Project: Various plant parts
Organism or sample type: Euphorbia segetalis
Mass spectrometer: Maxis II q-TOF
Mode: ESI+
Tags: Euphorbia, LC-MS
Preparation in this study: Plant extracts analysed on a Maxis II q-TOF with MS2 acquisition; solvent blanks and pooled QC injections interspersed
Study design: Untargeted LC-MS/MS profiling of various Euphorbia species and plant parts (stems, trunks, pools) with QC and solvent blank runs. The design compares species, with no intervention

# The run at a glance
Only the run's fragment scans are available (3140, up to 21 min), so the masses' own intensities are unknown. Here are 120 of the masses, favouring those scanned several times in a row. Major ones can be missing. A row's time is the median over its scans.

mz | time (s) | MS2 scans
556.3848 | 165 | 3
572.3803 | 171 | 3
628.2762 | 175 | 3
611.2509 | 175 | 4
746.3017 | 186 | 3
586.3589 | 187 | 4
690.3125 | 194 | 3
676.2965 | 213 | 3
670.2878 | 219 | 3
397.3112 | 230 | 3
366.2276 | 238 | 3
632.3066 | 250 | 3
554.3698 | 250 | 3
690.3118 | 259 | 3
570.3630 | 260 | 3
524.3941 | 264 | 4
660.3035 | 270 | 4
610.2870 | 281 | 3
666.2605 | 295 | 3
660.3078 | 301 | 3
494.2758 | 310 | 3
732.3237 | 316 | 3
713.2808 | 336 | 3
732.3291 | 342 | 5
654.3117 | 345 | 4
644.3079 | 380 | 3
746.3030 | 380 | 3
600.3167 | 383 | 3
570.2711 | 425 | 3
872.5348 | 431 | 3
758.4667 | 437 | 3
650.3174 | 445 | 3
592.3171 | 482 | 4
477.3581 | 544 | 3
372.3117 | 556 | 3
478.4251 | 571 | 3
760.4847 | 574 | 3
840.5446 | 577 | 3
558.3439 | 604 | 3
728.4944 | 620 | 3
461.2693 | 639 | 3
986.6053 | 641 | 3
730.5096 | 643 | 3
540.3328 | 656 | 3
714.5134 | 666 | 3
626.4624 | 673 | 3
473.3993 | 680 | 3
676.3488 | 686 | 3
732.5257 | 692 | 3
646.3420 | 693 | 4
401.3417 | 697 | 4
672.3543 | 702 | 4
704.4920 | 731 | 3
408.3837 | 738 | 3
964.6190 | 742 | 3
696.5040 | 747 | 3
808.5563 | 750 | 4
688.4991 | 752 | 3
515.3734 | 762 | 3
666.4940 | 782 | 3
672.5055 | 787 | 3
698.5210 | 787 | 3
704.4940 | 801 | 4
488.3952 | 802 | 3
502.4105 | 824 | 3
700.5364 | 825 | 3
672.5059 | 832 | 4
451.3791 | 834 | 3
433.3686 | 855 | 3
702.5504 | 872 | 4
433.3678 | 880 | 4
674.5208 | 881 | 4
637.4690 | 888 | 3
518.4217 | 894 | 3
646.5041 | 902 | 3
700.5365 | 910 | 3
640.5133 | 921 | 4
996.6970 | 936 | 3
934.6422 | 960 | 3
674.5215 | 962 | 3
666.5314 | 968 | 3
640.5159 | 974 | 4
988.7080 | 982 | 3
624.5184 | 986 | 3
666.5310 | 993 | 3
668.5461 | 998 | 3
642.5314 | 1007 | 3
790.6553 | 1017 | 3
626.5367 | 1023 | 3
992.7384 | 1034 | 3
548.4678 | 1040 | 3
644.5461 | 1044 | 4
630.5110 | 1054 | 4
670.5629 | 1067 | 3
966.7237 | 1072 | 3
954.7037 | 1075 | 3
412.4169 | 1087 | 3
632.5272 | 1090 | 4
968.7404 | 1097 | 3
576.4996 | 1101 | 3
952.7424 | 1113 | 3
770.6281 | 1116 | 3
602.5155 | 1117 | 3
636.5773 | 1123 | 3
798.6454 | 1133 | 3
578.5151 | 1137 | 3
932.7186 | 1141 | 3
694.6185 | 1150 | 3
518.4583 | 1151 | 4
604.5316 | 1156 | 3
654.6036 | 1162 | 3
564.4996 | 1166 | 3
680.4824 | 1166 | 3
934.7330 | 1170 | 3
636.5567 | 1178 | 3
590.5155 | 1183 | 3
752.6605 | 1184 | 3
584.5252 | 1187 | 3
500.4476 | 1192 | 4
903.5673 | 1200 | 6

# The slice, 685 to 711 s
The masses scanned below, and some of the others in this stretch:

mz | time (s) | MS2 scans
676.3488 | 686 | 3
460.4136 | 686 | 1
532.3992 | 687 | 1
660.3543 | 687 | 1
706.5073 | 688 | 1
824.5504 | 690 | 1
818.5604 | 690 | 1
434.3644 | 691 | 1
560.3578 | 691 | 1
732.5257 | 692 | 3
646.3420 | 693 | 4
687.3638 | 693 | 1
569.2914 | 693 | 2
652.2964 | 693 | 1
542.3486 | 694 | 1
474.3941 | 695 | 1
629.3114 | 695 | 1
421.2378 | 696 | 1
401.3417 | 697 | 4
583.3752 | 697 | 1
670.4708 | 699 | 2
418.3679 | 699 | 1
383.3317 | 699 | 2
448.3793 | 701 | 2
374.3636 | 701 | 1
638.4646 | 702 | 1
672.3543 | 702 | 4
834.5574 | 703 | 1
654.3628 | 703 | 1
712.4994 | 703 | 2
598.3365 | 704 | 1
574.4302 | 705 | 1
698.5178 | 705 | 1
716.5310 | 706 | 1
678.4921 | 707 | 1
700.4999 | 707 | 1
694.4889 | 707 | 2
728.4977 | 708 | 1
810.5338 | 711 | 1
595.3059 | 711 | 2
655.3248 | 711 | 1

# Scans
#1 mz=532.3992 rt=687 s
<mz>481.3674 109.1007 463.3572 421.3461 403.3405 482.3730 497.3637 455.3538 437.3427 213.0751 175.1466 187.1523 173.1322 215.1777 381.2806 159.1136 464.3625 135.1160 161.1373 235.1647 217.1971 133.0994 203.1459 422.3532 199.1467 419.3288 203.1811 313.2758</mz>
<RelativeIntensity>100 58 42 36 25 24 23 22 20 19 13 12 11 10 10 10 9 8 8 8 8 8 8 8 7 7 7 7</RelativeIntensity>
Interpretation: Likely formula C32H50O5 ([M+NH4]+, ion C32H54NO5+).

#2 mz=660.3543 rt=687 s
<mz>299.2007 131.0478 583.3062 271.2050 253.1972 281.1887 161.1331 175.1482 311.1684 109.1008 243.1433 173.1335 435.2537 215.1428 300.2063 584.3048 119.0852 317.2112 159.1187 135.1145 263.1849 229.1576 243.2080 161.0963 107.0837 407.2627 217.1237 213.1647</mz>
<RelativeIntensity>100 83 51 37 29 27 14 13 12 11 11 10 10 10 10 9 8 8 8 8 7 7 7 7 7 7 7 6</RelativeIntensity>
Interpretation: Small ions: 119.0852 C9H11+, 109.1008 C8H13+.

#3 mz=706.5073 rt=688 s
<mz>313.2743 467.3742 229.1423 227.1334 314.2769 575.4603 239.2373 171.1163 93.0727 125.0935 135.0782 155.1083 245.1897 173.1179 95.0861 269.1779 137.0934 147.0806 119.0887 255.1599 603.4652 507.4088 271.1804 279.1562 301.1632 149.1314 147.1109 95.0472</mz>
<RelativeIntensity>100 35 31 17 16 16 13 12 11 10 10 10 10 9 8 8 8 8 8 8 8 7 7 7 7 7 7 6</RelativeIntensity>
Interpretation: Small ions: 171.1163 C13H15+, 149.1314 C11H17+.

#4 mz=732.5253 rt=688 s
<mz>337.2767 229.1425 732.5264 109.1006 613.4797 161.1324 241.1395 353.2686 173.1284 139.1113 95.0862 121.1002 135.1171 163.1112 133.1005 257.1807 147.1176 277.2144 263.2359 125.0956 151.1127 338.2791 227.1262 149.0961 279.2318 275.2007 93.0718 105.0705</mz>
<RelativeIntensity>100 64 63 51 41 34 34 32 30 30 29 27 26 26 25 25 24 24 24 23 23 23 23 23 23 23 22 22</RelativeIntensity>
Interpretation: Ion formula probably C39H74NO11+.
Peaks:
- m/z 732.5264 precursor
- m/z 353.2686 C21H37O4+
- m/z 337.2767 C24H35N+•
- m/z 279.2318 C18H31O2+
- m/z 277.2144 C18H29O2+
- m/z 275.2007 C18H27O2+
- m/z 263.2359 C18H31O+
- m/z 229.1425 C12H21O4+
- m/z 227.1262 C12H19O4+
- m/z 163.1112 C11H15O+
- m/z 161.1324 C12H17+
- m/z 149.0961 C10H13O+
- m/z 139.1113 C9H15O+
- m/z 135.1171 C10H15+
- m/z 125.0956 C8H13O+
- m/z 109.1006 C8H13+
- m/z 105.0705 C8H9+
- m/z 95.0862 C7H11+

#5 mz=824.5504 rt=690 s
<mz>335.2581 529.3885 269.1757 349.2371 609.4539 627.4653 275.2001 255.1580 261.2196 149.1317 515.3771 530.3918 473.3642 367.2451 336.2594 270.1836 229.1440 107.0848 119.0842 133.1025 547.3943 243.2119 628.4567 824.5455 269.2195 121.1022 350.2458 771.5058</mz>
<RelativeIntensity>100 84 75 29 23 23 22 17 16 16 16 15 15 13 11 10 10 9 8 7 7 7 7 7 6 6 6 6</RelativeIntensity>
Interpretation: Small ions: 149.1317 C11H17+, 107.0848 C8H11+.

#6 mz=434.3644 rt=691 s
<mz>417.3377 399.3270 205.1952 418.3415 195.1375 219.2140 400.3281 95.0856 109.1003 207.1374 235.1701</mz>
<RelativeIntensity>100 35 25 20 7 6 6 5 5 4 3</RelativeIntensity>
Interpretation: Likely formula C27H44O3 ([M+NH4]+, ion C27H48NO3+).

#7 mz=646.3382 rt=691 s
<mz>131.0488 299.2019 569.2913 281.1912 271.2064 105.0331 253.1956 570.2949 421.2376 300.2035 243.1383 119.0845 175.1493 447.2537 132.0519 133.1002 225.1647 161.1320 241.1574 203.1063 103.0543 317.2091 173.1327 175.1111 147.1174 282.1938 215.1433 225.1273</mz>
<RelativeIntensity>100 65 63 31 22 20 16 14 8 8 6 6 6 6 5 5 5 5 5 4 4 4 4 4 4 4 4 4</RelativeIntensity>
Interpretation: Likely formula C38H44O8 ([M+NH4]+, ion C38H48NO8+).

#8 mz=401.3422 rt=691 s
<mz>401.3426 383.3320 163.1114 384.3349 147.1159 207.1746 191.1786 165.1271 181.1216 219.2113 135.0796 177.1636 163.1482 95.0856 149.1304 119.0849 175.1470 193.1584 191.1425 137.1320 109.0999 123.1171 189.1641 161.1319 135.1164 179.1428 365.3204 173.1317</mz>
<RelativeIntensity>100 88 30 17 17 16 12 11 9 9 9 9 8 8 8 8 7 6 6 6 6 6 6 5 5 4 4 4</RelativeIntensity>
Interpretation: Likely formula C27H44O2 ([M+H]+, ion C27H45O2+).
Peaks:
- m/z 401.3426 precursor
- m/z 365.3204 C27H41+ loss of 2 H2O
- m/z 219.2113 C16H27+ loss of C11H18O2
- m/z 207.1746 C14H23O+ loss of C13H22O
- m/z 193.1584 C13H21O+
- m/z 191.1786 C14H23+
- m/z 191.1425 C13H19O+
- m/z 189.1641 C14H21+
- m/z 181.1216 C11H17O2+
- m/z 179.1428 C12H19O+
- m/z 177.1636 C13H21+
- m/z 175.1470 C13H19+
- m/z 173.1317 C13H17+
- m/z 165.1271 C11H17O+
- m/z 163.1482 C12H19+
- m/z 163.1114 C11H15O+
- m/z 161.1319 C12H17+
- m/z 147.1159 C11H15+
- m/z 137.1320 C10H17+
- m/z 135.1164 C10H15+
- m/z 135.0796 C9H11O+
- m/z 123.1171 C9H15+
- m/z 119.0849 C9H11+
- m/z 95.0856 C7H11+

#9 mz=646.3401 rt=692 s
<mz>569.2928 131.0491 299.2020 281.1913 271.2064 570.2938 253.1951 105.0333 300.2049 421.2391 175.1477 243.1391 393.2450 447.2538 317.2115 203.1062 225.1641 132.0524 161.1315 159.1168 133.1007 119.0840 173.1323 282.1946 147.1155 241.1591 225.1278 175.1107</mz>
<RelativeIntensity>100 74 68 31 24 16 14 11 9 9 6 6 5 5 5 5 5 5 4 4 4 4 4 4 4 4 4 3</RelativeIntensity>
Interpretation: Likely formula C38H44O8 ([M+NH4]+, ion C38H48NO8+).

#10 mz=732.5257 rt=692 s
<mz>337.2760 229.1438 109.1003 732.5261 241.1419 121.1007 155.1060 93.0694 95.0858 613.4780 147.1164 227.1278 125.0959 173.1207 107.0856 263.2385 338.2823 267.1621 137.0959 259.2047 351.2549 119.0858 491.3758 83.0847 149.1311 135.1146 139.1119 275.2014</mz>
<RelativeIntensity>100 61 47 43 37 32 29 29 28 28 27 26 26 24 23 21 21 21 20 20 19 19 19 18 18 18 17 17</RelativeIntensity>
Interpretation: Small ions: 147.1164 C11H15+, 139.1119 C9H15O+, 137.0959 C9H13O+, 125.0959 C8H13O+, 119.0858 C9H11+, 109.1003 C8H13+, 107.0856 C8H11+, 95.0858 C7H11+, 93.0694 C7H9+, 83.0847 C6H11+.

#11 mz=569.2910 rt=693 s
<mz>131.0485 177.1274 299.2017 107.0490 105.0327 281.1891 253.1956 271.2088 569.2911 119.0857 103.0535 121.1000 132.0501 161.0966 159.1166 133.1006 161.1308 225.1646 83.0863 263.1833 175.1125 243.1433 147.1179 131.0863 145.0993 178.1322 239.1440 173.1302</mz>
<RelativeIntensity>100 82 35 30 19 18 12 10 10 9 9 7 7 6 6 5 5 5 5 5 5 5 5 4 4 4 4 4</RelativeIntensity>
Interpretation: Composition C36H41O6+; not identified further.
Peaks:
- m/z 569.2911 precursor
- m/z 281.1891 C20H25O+
- m/z 253.1956 C19H25+
- m/z 177.1274 C12H17O+
- m/z 161.0966 C11H13O+
- m/z 159.1166 C12H15+
- m/z 131.0485 C9H7O+
- m/z 119.0857 C9H11+
- m/z 107.0490 C7H7O+
- m/z 105.0327 C7H5O+
- m/z 103.0535 C8H7+
- m/z 83.0863 C6H11+

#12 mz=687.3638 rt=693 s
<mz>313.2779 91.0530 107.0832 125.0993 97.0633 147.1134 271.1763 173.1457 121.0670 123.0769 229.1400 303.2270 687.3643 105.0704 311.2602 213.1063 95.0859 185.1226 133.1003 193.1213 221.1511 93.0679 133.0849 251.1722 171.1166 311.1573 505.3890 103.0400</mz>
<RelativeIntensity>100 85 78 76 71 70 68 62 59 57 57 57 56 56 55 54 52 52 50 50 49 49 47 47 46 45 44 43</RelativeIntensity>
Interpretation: Composition C40H51N2O8+; not identified further. This ion alone may not settle the call.

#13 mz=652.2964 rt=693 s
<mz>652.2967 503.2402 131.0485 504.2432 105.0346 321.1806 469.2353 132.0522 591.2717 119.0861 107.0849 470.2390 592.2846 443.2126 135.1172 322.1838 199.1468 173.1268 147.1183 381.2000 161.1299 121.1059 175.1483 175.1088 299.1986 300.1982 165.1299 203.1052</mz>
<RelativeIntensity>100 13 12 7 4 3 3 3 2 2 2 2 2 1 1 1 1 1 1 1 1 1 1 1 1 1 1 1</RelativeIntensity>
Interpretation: Small ions: 135.1172 C10H15+, 107.0849 C8H11+.

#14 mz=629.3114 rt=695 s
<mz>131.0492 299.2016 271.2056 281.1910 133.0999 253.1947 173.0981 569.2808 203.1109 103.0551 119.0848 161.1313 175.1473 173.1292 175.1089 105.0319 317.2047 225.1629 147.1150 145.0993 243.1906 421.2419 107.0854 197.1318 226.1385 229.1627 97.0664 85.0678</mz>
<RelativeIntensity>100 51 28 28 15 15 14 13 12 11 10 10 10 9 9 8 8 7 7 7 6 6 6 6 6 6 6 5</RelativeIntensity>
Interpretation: Ion formula probably C38H45O8+.
Peaks:
- m/z 271.2056 C19H27O+
- m/z 253.1947 C19H25+
- m/z 225.1629 C17H21+
- m/z 197.1318 C15H17+
- m/z 175.1473 C13H19+
- m/z 161.1313 C12H17+
- m/z 131.0492 C9H7O+
- m/z 119.0848 C9H11+
- m/z 107.0854 C8H11+

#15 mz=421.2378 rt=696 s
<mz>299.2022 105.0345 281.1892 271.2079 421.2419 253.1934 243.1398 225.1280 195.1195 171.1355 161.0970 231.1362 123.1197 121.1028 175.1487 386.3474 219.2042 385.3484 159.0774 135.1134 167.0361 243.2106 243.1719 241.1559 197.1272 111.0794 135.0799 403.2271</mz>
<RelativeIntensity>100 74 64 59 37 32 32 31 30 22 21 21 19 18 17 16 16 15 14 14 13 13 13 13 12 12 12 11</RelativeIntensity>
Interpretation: Ion formula probably C27H33O4+.

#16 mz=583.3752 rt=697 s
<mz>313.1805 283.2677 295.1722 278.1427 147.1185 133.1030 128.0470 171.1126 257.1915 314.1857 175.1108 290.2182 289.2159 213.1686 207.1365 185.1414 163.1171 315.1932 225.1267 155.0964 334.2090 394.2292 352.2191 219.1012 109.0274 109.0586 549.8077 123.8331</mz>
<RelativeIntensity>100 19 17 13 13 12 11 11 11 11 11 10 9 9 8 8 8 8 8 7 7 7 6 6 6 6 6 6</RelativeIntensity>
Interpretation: Ion formula probably C34H51N2O6+.
Peaks:
- m/z 315.1932 C20H27O3+
- m/z 313.1805 C20H25O3+
- m/z 289.2159 C19H29O2+
- m/z 225.1267 C16H17O+
- m/z 219.1012 C13H15O3+
- m/z 207.1365 C13H19O2+
- m/z 175.1108 C12H15O+
- m/z 171.1126 C8H15N2O2+
- m/z 109.0274 C6H5O2+

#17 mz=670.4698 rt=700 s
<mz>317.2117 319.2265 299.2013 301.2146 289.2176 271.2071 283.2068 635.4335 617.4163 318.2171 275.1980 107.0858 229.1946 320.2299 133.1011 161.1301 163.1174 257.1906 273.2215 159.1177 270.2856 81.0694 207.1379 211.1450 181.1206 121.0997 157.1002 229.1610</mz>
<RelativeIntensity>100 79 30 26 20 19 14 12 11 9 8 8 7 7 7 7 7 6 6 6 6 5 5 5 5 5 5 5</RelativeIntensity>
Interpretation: Small ions: 107.0858 C8H11+, 81.0694 C6H9+.

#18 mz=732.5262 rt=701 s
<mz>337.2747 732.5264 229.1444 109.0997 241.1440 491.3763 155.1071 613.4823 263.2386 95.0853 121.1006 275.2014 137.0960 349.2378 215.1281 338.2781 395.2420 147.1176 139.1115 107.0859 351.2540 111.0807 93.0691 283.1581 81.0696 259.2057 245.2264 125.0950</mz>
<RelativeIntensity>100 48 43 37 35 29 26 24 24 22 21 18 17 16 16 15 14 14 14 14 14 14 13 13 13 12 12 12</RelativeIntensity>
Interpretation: Small ions: 139.1115 C9H15O+, 137.0960 C9H13O+, 111.0807 C7H11O+, 107.0859 C8H11+, 95.0853 C7H11+, 93.0691 C7H9+, 81.0696 C6H9+.

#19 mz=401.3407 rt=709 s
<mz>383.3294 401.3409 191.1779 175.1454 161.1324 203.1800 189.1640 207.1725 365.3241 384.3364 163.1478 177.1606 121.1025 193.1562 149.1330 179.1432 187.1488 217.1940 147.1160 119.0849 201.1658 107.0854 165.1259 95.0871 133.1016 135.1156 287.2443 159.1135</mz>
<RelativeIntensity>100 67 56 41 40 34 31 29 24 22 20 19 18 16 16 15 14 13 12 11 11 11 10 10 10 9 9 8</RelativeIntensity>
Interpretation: Composition C27H45O2+; not identified further. A better scan would help confirm this.
Peaks:
- m/z 401.3409 precursor
- m/z 384.3364 C27H44O+•
- m/z 383.3294 C27H43O+ loss of H2O
- m/z 217.1940 C16H25+ loss of C11H20O2
- m/z 189.1640 C14H21+
- m/z 179.1432 C12H19O+
- m/z 163.1478 C12H19+
- m/z 161.1324 C12H17+
- m/z 149.1330 C11H17+
- m/z 147.1160 C11H15+
- m/z 135.1156 C10H15+
- m/z 119.0849 C9H11+
- m/z 107.0854 C8H11+

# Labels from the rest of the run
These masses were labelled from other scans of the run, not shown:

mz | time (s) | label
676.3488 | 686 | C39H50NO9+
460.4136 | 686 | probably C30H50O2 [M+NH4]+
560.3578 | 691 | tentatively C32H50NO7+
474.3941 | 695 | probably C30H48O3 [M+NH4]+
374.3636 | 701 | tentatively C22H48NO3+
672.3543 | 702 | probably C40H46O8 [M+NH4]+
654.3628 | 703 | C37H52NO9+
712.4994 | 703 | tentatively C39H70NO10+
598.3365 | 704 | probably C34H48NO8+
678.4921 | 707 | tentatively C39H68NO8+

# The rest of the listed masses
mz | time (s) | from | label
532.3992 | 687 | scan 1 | probably C32H50O5 [M+NH4]+
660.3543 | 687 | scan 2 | unassigned
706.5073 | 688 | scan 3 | unassigned
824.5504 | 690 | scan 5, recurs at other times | unassigned (perhaps background, or a peak's tail)
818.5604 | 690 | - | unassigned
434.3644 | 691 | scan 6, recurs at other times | probably C27H44O3 [M+NH4]+ (perhaps background, or a peak's tail)
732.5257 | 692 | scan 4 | tentatively C39H74NO11+
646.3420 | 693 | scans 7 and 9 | probably C38H44O8 [M+NH4]+
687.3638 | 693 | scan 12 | probably C40H51N2O8+
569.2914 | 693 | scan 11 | C36H41O6+
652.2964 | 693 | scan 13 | unassigned
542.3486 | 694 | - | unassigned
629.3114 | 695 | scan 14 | tentatively C38H45O8+
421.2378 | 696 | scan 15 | tentatively C27H33O4+
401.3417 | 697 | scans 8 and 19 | probably C27H44O2 [M+H]+
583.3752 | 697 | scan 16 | tentatively C34H51N2O6+
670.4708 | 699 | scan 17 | unassigned
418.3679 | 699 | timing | probably [M+NH4]+ of the molecule that gives 401.3417 (C27H44O2)
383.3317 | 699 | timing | probably [M+H-H2O]+ of the molecule that gives 401.3417 (C27H44O2)
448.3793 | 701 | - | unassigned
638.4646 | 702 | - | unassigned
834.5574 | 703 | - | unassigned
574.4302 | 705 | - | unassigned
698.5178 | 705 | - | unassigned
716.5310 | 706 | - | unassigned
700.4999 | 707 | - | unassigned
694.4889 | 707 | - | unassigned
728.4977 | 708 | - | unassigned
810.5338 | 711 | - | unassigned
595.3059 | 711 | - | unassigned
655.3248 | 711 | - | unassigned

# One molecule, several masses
- At 697 s, 3 masses probably come from one molecule, C27H44O2: 401.3417 [M+H]+, 418.3679 [M+NH4]+ and 383.3317 [M+H-H2O]+.